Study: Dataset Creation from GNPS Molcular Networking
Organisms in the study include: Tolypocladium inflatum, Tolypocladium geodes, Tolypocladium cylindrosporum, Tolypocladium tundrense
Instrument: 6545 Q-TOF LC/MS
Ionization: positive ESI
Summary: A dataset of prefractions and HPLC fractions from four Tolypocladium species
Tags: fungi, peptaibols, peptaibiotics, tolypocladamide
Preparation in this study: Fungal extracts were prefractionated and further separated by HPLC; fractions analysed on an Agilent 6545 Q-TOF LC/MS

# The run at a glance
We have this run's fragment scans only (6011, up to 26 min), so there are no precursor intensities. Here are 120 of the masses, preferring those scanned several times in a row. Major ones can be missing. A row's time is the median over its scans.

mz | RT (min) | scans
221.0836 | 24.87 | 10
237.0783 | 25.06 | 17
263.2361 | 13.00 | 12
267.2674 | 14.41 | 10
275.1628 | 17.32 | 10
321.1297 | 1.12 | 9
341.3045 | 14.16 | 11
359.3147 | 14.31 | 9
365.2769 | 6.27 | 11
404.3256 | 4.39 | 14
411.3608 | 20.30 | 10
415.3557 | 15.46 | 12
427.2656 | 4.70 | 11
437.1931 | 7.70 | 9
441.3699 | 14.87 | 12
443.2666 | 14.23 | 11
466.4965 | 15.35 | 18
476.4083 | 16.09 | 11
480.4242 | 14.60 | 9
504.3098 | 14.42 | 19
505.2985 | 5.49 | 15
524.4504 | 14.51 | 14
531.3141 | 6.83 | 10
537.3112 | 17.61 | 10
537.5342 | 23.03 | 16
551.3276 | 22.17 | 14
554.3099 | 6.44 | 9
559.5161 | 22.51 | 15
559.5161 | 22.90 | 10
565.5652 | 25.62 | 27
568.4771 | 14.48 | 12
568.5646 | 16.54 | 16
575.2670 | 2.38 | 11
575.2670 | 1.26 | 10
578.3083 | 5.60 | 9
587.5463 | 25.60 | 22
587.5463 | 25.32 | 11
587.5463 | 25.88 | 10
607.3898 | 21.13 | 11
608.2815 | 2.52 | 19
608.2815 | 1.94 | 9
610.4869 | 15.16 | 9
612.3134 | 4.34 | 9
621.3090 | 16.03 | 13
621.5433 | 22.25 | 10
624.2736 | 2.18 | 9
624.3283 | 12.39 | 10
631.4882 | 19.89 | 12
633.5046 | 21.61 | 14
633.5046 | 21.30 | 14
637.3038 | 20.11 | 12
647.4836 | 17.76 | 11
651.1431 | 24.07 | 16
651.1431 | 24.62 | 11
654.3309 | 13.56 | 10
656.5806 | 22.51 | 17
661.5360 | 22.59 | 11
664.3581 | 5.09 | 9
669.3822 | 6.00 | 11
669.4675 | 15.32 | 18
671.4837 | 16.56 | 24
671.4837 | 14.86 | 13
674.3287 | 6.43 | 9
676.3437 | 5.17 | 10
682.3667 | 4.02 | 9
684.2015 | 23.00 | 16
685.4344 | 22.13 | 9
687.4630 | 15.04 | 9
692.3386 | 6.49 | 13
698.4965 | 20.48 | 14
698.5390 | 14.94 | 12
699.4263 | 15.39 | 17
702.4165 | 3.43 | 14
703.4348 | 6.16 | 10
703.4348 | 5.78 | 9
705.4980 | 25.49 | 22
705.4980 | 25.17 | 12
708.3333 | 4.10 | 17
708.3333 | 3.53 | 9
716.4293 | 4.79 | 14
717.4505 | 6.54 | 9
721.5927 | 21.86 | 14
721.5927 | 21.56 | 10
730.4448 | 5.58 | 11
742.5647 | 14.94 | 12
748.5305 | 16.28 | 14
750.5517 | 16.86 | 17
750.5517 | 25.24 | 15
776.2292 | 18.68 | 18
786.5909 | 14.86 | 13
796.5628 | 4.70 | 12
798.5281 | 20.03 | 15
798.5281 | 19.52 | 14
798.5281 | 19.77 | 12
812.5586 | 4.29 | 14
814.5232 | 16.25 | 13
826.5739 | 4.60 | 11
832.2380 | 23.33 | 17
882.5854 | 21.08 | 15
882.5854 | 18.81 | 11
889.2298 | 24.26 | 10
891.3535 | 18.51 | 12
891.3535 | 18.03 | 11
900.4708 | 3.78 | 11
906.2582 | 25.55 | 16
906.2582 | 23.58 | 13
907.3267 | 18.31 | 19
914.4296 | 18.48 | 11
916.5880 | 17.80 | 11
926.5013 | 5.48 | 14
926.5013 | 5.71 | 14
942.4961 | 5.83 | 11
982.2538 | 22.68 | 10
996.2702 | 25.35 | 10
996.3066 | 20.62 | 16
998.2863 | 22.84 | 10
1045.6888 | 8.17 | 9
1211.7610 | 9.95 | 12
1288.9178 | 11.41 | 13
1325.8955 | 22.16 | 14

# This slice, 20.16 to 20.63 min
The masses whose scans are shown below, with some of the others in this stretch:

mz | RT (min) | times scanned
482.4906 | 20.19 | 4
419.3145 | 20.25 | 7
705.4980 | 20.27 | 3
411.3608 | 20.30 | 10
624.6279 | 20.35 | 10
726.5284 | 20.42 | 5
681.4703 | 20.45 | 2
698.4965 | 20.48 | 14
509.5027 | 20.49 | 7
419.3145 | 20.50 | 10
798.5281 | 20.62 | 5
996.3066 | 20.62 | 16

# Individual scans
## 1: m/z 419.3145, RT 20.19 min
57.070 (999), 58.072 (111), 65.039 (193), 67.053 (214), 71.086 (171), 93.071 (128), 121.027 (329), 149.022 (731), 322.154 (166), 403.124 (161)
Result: Likely formula C26H42O4 ([M+H]+, ion C26H43O4+).

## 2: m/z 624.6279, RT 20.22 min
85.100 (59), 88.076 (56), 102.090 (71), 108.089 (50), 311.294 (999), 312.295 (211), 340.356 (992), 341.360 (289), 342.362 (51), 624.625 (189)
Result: Likely 2-[2-hydroxyethyl(octadecyl)amino]ethyl octadecanoate, CCCCCCCCCCCCCCCCCCN(CCO)CCOC(=O)CCCCCCCCCCCCCCCCC or a close isomer (C40H81NO3, [M+H]+). (p = 0.70). Likely class: Fatty Acyls.
Peaks:
  624.625: C40H82NO3+ precursor
  340.356: C22H46NO+
  311.294: C20H39O2+
  88.076: C4H10NO+
  85.100: C6H13+

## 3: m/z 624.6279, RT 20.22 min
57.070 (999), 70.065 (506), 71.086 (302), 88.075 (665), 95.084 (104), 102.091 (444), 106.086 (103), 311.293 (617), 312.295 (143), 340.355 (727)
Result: Likely formula C40H81NO3 ([M+H]+, ion C40H82NO3+). (p = 0.70). Likely class: Fatty Acyls.
Peaks:
  340.355: C22H46NO+
  311.293: C20H39O2+
  106.086: C4H12NO2+
  102.091: C5H12NO+
  88.075: C4H10NO+
  71.086: C5H11+
  70.065: C4H8N+
  57.070: C4H9+
Possible structures for C40H81NO3 [M+H]+ (probability):
  2-[2-hydroxyethyl(octadecyl)amino]ethyl octadecanoate, CCCCCCCCCCCCCCCCCCN(CCO)CCOC(=O)CCCCCCCCCCCCCCCCC 0.48
  none of these 0.52

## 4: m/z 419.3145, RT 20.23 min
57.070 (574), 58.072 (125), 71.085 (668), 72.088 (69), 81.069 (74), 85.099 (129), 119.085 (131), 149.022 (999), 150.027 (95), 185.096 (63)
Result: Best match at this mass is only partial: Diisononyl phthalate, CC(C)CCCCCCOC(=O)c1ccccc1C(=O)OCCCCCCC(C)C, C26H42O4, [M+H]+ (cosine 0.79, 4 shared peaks). Candidate ion formulas, none certain: C26H43O4+, score 0.71. If C26H43O4+: fragments: 185.096 C13H13O+, 149.022 C8H5O3+, 119.085 C9H11+, 81.069 C6H9+, 71.085 C5H11+, 57.070 C4H9+.

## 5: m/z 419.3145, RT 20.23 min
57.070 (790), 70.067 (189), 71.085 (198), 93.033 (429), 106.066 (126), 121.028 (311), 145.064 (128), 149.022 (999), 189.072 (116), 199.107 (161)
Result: Low-mass fragments fit 106.066 C7H8N+, 71.085 C5H11+, 57.070 C4H9+.

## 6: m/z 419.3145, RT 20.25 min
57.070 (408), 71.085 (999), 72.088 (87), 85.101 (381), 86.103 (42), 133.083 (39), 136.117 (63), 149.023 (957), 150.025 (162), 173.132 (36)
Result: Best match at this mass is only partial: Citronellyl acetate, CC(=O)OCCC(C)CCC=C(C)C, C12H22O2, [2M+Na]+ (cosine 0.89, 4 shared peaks). Candidate ion formulas, none certain: C26H43O4+, score 0.62. If right, neutral C26H42O4, [M+H]+. If C26H43O4+: fragment formulas: 149.023 C8H5O3+, 85.101 C6H13+, 71.085 C5H11+, 57.070 C4H9+.

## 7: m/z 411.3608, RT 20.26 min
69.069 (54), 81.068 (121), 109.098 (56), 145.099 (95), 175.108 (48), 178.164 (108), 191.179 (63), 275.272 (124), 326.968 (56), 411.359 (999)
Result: Ion formula C29H47O+; adduct and structure open. This scan alone may not settle the call.

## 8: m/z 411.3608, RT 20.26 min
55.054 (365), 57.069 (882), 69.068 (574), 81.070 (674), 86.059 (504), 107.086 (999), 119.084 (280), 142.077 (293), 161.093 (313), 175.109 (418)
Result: Ion formula probably C29H47O+. (p = 0.66).
Peaks:
  142.077: C11H10+•
  107.086: C8H11+
  81.070: C6H9+
  57.069: C4H9+
  55.054: C4H7+

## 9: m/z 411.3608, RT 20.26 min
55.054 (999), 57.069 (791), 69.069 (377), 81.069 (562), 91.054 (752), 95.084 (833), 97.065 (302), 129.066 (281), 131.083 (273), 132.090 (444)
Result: Ion formula probably C29H47O+. (p = 0.88). Likely class: Steroids and steroid derivatives.
Peaks:
  97.065: C6H9O+
  95.084: C7H11+
  91.054: C7H7+
  81.069: C6H9+
  69.069: C5H9+
  57.069: C4H9+
  55.054: C4H7+

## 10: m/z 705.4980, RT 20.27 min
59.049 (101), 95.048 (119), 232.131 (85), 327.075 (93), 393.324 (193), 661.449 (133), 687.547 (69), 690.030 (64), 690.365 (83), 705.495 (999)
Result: Ion formula probably C45H70O4P+. This scan alone may not settle the call.

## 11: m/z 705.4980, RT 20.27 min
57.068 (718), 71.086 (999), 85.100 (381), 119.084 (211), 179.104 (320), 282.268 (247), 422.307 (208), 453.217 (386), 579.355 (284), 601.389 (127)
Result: Ion formula probably C45H70O4P+. This scan alone may not settle the call. (p = 0.69).
Peaks:
  453.217: C27H34O4P+
  119.084: C9H11+
  85.100: C6H13+
  71.086: C5H11+
Possible structures for C45H69O4P [M+H]+ (probability):
  tris(2-nonylphenyl) phosphate, CCCCCCCCCc1ccccc1OP(=O)(Oc1ccccc1CCCCCCCCC)Oc1ccccc1CCCCCCCCC 0.11
  tris(4-nonylphenyl) phosphate, CCCCCCCCCc1ccc(OP(=O)(Oc2ccc(CCCCCCCCC)cc2)Oc2ccc(CCCCCCCCC)cc2)cc1 0.04
  (3-nonylphenyl) bis(4-nonylphenyl) phosphate, CCCCCCCCCc1ccc(OP(=O)(Oc2ccc(CCCCCCCCC)cc2)Oc2cccc(CCCCCCCCC)c2)cc1 0.03
  none of these 0.82

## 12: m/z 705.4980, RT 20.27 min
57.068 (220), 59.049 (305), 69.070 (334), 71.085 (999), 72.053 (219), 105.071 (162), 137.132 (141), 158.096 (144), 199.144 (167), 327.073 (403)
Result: Ion formula probably C45H70O4P+. This scan alone may not settle the call.

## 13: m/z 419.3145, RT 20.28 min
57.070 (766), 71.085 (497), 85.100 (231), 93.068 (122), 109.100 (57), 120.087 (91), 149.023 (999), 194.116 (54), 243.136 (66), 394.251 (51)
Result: Likely formula C26H42O4 ([M+H]+, ion C26H43O4+). (p = 0.89). Likely class: Benzene and substituted derivatives. This scan alone may not settle the call.
Peaks:
  149.023: C8H5O3+
  109.100: C8H13+
  71.085: C5H11+
  57.070: C4H9+

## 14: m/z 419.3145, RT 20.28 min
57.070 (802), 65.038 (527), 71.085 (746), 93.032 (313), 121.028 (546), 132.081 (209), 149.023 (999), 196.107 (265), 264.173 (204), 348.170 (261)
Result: Likely formula C26H42O4 ([M+H]+, ion C26H43O4+). (p = 0.89). Likely class: Benzene and substituted derivatives. This scan alone may not settle the call.
Peaks:
  149.023: C8H5O3+
  121.028: C7H5O2+
  71.085: C5H11+
  65.038: C5H5+
  57.070: C4H9+

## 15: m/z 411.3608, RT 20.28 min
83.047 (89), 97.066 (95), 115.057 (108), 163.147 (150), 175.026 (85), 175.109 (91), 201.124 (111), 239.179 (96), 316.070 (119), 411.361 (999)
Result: Ion formula probably C29H47O+. This scan alone may not settle the call.

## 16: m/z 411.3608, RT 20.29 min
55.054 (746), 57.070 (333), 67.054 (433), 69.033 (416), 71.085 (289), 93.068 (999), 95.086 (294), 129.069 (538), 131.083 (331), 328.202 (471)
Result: Likely formula C29H46O ([M+H]+, ion C29H47O+). (p = 0.85). Likely class: Steroids and steroid derivatives.
Peaks:
  129.069: C10H9+
  95.086: C7H11+
  71.085: C5H11+
  69.033: C4H5O+
  67.054: C5H7+
  57.070: C4H9+
  55.054: C4H7+
Possible structures for C29H46O [M+H]+ (probability):
  4,4-Dimethylcholesta-8,14,24-trienol, CC(C)=CCCC(C)C1CC=C2C3=C(CCC21C)C1(C)CCC(O)C(C)(C)C1CC3 0.32
  none of these 0.68

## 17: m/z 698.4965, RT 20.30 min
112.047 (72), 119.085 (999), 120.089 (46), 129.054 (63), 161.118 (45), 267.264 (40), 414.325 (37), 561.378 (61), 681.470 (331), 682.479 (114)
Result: Ion formula probably C42H68NO7+. (p = 0.72).
Peaks:
  682.479: C42H66O7+•
  681.470: C42H65O7+
  561.378: C33H53O7+
  161.118: C8H17O3+
  129.054: C6H9O3+
  119.085: C9H11+
Possible structures for C42H64O7 [M+NH4]+ (probability):
  CCCCCCCCCCCCCCCCCC(=O)OCC(O)C1OC(c2ccc(C)c(C)c2)OC2COC(c3ccc(C)c(C)c3)OC21 0.33
  none of these 0.67

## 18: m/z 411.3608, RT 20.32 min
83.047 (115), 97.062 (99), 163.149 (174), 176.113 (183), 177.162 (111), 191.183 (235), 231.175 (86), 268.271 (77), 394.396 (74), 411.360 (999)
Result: Ion formula C29H47O+; adduct and structure open. This scan alone may not settle the call.

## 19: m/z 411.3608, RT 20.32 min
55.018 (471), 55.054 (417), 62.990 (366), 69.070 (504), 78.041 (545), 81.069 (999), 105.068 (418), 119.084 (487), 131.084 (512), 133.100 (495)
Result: Ion formula C29H47O+; adduct and structure open. Much of the strong signal is not assigned to this ion.

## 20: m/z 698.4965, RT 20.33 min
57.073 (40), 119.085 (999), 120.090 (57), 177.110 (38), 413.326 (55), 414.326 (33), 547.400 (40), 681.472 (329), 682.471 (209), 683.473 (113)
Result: Likely formula C42H64O7 ([M+NH4]+, ion C42H68NO7+). (p = 0.71).
Peaks:
  683.473: C41H65NO7+•
  681.472: C42H65O7+
  547.400: C33H55O6+
  413.326: C24H45O5+
  119.085: C9H11+
Possible structures for C42H64O7 [M+NH4]+ (probability):
  CCCCCCCCCCCCCCCCCC(=O)OCC(O)C1OC(c2ccc(C)c(C)c2)OC2COC(c3ccc(C)c(C)c3)OC21 0.33
  none of these 0.67

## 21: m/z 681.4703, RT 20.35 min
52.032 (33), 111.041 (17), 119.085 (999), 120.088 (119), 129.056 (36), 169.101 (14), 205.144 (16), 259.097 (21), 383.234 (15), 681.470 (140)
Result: Comes out with scan 20, and the two masses fit one molecule, C42H64O7, as [M+NH4]+ there and [M+H]+ here. So this ion is probably C42H65O7+.
Peaks:
  681.470: C42H65O7+ precursor
  119.085: C9H11+

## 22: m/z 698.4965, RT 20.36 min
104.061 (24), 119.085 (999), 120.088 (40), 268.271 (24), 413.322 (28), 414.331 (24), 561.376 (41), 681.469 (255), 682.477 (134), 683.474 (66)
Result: Likely formula C42H64O7 ([M+NH4]+, ion C42H68NO7+). (p = 0.70).
Peaks:
  682.477: C42H66O7+•
  681.469: C42H65O7+
  561.376: C33H53O7+
  119.085: C9H11+
Possible structures for C42H64O7 [M+NH4]+ (probability):
  CCCCCCCCCCCCCCCCCC(=O)OCC(O)C1OC(c2ccc(C)c(C)c2)OC2COC(c3ccc(C)c(C)c3)OC21 0.33
  none of these 0.67

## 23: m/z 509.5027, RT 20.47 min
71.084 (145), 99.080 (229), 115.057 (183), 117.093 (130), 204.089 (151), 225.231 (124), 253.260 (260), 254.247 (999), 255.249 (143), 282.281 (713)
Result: Ion formula probably C32H65N2O2+. This scan alone may not settle the call.

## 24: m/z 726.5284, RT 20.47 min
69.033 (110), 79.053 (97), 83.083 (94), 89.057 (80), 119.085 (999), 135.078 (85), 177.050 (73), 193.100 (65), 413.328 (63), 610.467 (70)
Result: Low-mass fragments fit 119.085 C9H11+.

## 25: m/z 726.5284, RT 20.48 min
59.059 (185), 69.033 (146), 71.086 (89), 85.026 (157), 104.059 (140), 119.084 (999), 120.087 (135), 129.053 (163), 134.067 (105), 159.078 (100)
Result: Low-mass fragments fit 71.086 C5H11+, 59.059 C2H7N2+.

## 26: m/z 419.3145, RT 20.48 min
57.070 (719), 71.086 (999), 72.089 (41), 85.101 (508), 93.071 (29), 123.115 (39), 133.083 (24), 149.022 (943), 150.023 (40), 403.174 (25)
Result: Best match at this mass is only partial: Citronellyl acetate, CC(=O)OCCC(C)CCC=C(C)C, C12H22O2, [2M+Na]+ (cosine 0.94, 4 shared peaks). Candidate ion formulas, none certain: C26H43O4+, score 0.86. If right, neutral C26H42O4, [M+H]+. If C26H43O4+: assigned product ions: 149.022 C8H5O3+, 85.101 C6H13+, 71.086 C5H11+, 57.070 C4H9+.

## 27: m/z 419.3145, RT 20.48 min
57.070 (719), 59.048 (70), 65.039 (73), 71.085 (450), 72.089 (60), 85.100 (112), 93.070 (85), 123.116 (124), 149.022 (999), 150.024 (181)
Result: Ion formula C26H43O4+; adduct and structure open. This scan alone may not settle the call.

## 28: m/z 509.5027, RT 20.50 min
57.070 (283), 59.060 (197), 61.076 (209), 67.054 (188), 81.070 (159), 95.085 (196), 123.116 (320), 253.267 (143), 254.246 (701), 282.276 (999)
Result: Ion formula C32H65N2O2+; adduct and structure open. This scan alone may not settle the call.

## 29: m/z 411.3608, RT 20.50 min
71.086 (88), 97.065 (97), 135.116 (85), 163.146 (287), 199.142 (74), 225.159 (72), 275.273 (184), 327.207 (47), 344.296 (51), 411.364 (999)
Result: Ion formula probably C29H47O+.

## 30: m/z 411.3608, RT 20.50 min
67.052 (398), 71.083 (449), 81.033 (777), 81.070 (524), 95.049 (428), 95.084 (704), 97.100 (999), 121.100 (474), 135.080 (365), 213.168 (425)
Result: Ion formula probably C29H47O+.

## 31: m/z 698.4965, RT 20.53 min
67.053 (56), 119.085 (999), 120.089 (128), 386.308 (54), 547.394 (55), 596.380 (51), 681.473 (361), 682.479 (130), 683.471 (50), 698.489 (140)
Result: Likely formula C42H64O7 ([M+NH4]+, ion C42H68NO7+). (p = 0.70).
Peaks:
  681.473: C42H65O7+
  119.085: C9H11+
  67.053: C5H7+
Possible structures for C42H64O7 [M+NH4]+ (probability):
  CCCCCCCCCCCCCCCCCC(=O)OCC(O)C1OC(c2ccc(C)c(C)c2)OC2COC(c3ccc(C)c(C)c3)OC21 0.33
  none of these 0.67

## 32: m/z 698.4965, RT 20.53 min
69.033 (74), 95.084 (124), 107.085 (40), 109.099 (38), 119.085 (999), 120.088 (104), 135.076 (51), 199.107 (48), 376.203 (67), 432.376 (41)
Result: Ion formula probably C42H68NO7+. This scan alone may not settle the call. (p = 0.71).
Peaks:
  119.085: C9H11+
  69.033: C4H5O+
Possible structures for C42H64O7 [M+NH4]+ (probability):
  CCCCCCCCCCCCCCCCCC(=O)OCC(O)C1OC(c2ccc(C)c(C)c2)OC2COC(c3ccc(C)c(C)c3)OC21 0.21
  none of these 0.79

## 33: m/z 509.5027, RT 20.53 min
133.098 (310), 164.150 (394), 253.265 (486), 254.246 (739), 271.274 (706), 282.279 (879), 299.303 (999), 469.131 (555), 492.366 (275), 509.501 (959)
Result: Ion formula C32H65N2O2+; adduct and structure open. This scan alone may not settle the call.

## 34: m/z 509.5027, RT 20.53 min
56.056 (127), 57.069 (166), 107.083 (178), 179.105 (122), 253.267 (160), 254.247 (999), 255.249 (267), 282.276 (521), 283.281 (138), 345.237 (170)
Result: Ion formula C32H65N2O2+; adduct and structure open. This scan alone may not settle the call. Much of the strong signal is not assigned to this ion.

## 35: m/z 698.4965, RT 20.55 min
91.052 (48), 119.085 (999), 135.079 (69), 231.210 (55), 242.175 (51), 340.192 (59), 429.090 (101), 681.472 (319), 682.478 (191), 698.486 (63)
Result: Ion formula probably C42H68NO7+. (p = 0.72).
Peaks:
  682.478: C42H66O7+•
  681.472: C42H65O7+
  242.175: C13H24NO3+
  231.210: C17H27+
  119.085: C9H11+
Possible structures for C42H64O7 [M+NH4]+ (probability):
  CCCCCCCCCCCCCCCCCC(=O)OCC(O)C1OC(c2ccc(C)c(C)c2)OC2COC(c3ccc(C)c(C)c3)OC21 0.33
  none of these 0.67

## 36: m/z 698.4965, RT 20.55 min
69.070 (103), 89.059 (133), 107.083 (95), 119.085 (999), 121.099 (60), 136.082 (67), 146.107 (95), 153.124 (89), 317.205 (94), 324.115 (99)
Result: Ion formula probably C42H68NO7+. This scan alone may not settle the call. (p = 0.71).
Peaks:
  119.085: C9H11+
  69.070: C5H9+
Possible structures for C42H64O7 [M+NH4]+ (probability):
  CCCCCCCCCCCCCCCCCC(=O)OCC(O)C1OC(c2ccc(C)c(C)c2)OC2COC(c3ccc(C)c(C)c3)OC21 0.21
  none of these 0.79

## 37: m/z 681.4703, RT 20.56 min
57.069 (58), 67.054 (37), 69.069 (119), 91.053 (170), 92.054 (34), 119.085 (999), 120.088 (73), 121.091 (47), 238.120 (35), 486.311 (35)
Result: This mass peaks at the same time as that of scan 20, and together they fit one molecule, C42H64O7, as [M+NH4]+ there and [M+H]+ here. That would make the ion C42H65O7+.
Peaks:
  119.085: C9H11+
  91.053: C7H7+
  69.069: C5H9+
  57.069: C4H9+

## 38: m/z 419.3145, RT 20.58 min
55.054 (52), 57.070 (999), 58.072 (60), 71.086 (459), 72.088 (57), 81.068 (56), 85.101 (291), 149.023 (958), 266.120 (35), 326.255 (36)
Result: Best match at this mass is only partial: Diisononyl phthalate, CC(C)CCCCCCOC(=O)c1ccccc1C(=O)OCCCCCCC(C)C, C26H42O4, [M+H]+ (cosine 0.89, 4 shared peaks). Candidate ion formulas, none certain: C26H43O4+, score 0.62. If right, neutral C26H42O4, [M+H]+. If C26H43O4+: assigned ions: 149.023 C8H5O3+, 85.101 C6H13+, 71.086 C5H11+, 57.070 C4H9+, 55.054 C4H7+.

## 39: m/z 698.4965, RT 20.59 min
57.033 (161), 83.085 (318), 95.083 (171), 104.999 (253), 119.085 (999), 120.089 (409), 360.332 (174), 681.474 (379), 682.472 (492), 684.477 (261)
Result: Ion formula probably C42H68NO7+. This scan alone may not settle the call. (p = 0.71).
Peaks:
  681.474: C42H65O7+
  119.085: C9H11+
  83.085: C6H11+
  57.033: C3H5O+
Possible structures for C42H64O7 [M+NH4]+ (probability):
  CCCCCCCCCCCCCCCCCC(=O)OCC(O)C1OC(c2ccc(C)c(C)c2)OC2COC(c3ccc(C)c(C)c3)OC21 0.21
  none of these 0.79

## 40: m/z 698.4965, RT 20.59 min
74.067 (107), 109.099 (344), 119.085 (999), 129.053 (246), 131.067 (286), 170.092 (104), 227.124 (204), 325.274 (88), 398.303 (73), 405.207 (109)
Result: Ion formula probably C42H68NO7+. This scan alone may not settle the call.

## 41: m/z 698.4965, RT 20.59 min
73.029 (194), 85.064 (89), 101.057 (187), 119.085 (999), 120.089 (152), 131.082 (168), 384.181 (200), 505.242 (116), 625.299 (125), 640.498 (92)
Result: Ion formula probably C42H68NO7+. This scan alone may not settle the call. (p = 0.71).
Peaks:
  384.181: C22H26NO5+
  119.085: C9H11+
  85.064: C5H9O+
  73.029: C3H5O2+

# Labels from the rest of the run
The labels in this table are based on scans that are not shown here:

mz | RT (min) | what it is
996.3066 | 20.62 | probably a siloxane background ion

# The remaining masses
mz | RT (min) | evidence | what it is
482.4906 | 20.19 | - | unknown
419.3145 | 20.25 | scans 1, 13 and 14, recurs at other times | probably C26H42O4 [M+H]+ (perhaps background, or a peak's tail)
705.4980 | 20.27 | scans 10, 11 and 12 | tentatively C45H70O4P+
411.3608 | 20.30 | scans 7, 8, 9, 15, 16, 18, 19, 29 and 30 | probably C29H46O [M+H]+
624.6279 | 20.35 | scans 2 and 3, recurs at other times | likely 2-[2-hydroxyethyl(octadecyl)amino]ethyl octadecanoate or an isomer, C40H81NO3 [M+H]+, usually a lab contaminant (perhaps background, or a peak's tail)
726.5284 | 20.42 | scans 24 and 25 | unknown
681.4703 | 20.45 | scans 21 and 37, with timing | probably [M+H]+ of the molecule that gives 698.4965 (C42H64O7)
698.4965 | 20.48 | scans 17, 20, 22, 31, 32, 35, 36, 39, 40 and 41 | probably C42H64O7 [M+NH4]+
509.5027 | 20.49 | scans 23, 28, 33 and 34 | tentatively C32H65N2O2+
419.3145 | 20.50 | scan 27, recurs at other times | probably C26H43O4+ (perhaps background, or a peak's tail)
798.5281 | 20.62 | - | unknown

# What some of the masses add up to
- At 20.48 min, 2 masses probably come from one molecule, C42H64O7: 698.4965 [M+NH4]+ and 681.4703 [M+H]+.